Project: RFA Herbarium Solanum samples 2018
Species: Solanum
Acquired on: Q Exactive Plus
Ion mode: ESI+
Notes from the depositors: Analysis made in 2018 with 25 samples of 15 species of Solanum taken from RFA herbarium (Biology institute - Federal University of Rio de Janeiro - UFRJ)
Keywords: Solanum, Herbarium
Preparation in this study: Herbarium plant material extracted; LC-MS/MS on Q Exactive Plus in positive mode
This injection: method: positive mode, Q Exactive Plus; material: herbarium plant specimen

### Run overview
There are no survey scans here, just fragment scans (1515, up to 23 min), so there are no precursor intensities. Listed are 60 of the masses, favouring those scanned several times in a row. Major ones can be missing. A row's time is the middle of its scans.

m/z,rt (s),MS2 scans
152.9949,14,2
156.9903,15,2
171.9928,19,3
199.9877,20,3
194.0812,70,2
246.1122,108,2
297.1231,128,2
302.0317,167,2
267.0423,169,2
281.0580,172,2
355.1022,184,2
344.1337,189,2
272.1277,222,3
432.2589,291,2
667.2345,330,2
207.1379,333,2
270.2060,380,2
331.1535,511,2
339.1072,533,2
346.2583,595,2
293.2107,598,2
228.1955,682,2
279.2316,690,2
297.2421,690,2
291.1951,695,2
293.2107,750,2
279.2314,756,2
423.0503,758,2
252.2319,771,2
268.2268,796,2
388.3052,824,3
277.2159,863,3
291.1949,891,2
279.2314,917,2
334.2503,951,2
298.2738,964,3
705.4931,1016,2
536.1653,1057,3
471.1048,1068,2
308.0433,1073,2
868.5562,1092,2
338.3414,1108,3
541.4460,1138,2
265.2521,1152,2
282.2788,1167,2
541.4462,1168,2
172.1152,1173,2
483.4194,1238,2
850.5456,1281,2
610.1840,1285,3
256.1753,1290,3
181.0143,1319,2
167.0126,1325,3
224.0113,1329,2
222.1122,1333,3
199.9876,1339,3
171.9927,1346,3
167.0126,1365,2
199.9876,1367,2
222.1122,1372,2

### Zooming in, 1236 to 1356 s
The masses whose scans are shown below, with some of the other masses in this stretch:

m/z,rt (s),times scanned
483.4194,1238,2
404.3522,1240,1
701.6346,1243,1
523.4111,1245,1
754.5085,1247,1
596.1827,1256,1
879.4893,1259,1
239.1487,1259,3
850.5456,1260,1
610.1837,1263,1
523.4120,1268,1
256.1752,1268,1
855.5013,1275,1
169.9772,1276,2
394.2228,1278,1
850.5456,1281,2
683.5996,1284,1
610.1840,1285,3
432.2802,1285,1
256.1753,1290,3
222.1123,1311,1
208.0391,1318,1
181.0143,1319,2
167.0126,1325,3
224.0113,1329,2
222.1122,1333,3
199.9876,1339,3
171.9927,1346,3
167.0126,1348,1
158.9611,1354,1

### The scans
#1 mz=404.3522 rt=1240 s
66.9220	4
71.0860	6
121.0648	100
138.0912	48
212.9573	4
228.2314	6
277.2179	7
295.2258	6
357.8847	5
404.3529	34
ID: Ion C26H46NO2+, likely [M+H]+ of C26H45NO2; structure open. Estimated probability 0.74.
Fragment ions: 71.0860: C5H11+; 121.0648: C8H9O+; 138.0912: C8H12NO+; 228.2314: C14H30NO+; 404.3529: C26H46NO2+ (precursor)

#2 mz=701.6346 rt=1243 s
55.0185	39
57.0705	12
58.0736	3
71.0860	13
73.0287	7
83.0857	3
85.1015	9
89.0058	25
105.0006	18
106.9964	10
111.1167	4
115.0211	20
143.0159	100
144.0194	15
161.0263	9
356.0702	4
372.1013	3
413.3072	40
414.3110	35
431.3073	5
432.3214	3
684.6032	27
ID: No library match. Formula: undetermined. Fragments with one fitting formula: 85.1015 C6H13+, 73.0287 C3H5O2+, 71.0860 C5H11+.

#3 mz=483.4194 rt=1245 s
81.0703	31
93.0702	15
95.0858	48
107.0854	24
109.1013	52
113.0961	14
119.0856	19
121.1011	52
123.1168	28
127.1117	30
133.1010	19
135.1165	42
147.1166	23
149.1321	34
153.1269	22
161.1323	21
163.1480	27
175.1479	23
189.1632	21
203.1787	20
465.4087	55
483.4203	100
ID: The ion is C33H55O2+. Estimated probability 0.97.
Fragment ions: 81.0703: C6H9+; 93.0702: C7H9+; 95.0858: C7H11+; 107.0854: C8H11+; 109.1013: C8H13+; 113.0961: C7H13O+; 119.0856: C9H11+; 121.1011: C9H13+; 123.1168: C9H15+; 127.1117: C8H15O+; 133.1010: C10H13+; 135.1165: C10H15+; 147.1166: C11H15+; 149.1321: C11H17+; 153.1269: C10H17O+; 161.1323: C12H17+; 163.1480: C12H19+; 175.1479: C13H19+; 189.1632: C14H21+; 203.1787: C15H23+; 465.4087: C33H53O+ (H2O lost); 483.4203: C33H55O2+ (precursor)

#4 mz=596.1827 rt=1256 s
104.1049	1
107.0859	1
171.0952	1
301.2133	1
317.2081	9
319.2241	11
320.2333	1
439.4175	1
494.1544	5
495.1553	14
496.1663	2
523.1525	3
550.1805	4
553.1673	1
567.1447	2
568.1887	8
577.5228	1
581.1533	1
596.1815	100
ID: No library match. Formula: undetermined. Neutral losses: CO to 568.1887. Fragments with one fitting formula: 107.0859 C8H11+.

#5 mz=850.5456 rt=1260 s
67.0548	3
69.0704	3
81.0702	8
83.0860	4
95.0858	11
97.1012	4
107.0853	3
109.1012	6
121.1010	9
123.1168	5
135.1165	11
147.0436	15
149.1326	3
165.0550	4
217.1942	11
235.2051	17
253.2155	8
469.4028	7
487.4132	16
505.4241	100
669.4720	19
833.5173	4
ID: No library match. Formula: undetermined. Fragments with one fitting formula: 135.1165 C10H15+, 121.1010 C9H13+, 109.1012 C8H13+, 95.0858 C7H11+, 81.0702 C6H9+.

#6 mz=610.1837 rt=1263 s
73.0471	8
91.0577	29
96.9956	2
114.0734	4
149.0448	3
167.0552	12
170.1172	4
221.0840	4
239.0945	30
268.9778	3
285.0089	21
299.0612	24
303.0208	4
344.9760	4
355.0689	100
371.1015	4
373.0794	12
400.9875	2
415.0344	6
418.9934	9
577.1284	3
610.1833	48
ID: Likely siloxane background ion. Estimated probability 0.95.

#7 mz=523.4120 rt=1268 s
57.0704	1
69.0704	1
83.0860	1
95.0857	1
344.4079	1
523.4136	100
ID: The ion is C33H56NaO3+. This ion alone may not settle the call. Estimated probability 0.94.
Fragment ions: 57.0704: C4H9+; 69.0704: C5H9+; 83.0860: C6H11+; 95.0857: C7H11+; 523.4136: C33H56NaO3+ (precursor)

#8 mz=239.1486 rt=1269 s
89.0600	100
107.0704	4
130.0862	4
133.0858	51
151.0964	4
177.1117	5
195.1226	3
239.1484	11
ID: The ion is C10H23O6+. Estimated probability 1.00. Class: Organooxygen compounds.
Fragment ions: 89.0600: C4H9O2+; 133.0858: C6H13O3+; 177.1117: C8H17O4+ (C2H6O2 lost); 239.1484: C10H23O6+ (precursor)

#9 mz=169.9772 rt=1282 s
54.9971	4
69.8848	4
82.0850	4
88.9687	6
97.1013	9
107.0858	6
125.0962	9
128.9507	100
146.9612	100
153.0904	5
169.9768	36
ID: Likely inorganic or metal-containing ion. Estimated probability 0.80.

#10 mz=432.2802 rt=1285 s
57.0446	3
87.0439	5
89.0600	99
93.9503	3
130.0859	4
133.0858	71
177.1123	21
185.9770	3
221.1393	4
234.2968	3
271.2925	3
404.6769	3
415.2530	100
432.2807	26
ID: Nonaethylene glycol, OCCOCCOCCOCCOCCOCCOCCOCCOCCO or a close isomer (C18H38O10, [M+NH4]+). Estimated probability 0.93. Class: Organooxygen compounds.
Candidates for C18H38O10 [M+NH4]+, with the chance of each: Nonaethylene glycol, OCCOCCOCCOCCOCCOCCOCCOCCOCCO (0.43); other (0.57)
Fragment ions: 87.0439: C4H7O2+; 89.0600: C4H9O2+; 133.0858: C6H13O3+; 177.1123: C8H17O4+; 415.2530: C18H39O10+ (NH3 lost); 432.2807: C18H42NO10+ (precursor)

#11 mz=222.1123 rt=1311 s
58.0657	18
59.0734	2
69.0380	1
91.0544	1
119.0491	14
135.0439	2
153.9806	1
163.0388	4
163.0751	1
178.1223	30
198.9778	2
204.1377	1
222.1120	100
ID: The ion is C12H16NO3+. Estimated probability 1.00.
Candidates for C12H16NO3 [M]+, with the chance of each: C[N+](C)(C)CC(=O)c1ccc(C(=O)O)cc1 (in silico) (0.09); C[N+](C)(C)C(C(=O)O)C(=O)c1ccccc1 (in silico) (0.07); other (0.84)
Fragment ions: 58.0657: C3H8N+; 119.0491: C8H7O+; 135.0439: C8H7O2+ (C4H9NO lost); 163.0388: C9H7O3+ (C3H9N lost); 178.1223: C11H16NO+ (CO2 lost); 222.1120: C12H16NO3+ (precursor)

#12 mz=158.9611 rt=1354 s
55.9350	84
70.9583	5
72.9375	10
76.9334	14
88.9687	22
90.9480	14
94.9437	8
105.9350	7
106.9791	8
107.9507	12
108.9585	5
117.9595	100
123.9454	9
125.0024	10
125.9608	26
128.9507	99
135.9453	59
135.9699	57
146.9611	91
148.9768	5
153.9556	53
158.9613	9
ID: Likely inorganic or metal-containing ion. Estimated probability 0.80.

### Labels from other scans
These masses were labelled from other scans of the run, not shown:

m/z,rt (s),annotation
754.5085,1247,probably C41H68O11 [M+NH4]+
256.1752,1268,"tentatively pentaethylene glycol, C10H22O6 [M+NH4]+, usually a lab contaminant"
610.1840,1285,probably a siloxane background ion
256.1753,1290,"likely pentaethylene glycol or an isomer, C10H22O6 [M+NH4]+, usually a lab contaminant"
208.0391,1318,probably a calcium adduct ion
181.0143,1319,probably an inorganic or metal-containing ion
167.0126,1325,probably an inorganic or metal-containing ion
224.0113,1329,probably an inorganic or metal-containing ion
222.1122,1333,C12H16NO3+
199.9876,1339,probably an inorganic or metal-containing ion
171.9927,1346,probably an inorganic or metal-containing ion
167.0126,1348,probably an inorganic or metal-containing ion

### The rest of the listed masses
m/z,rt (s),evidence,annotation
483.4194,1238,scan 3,C33H55O2+
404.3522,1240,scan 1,probably C26H45NO2 [M+H]+
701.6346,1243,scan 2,unknown
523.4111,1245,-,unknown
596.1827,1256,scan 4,unknown
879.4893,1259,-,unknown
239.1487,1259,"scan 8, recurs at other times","C10H23O6+ (perhaps background, or a peak's tail)"
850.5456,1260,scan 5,unknown
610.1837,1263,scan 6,probably a siloxane background ion
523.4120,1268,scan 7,probably C33H56NaO3+
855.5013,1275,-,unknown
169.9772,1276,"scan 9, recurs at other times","probably an inorganic or metal-containing ion (perhaps background, or a peak's tail)"
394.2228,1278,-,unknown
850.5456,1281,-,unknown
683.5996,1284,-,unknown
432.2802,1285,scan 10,"Nonaethylene glycol or an isomer, C18H38O10 [M+NH4]+, usually a lab contaminant"
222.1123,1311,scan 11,C12H16NO3+
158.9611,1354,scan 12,probably an inorganic or metal-containing ion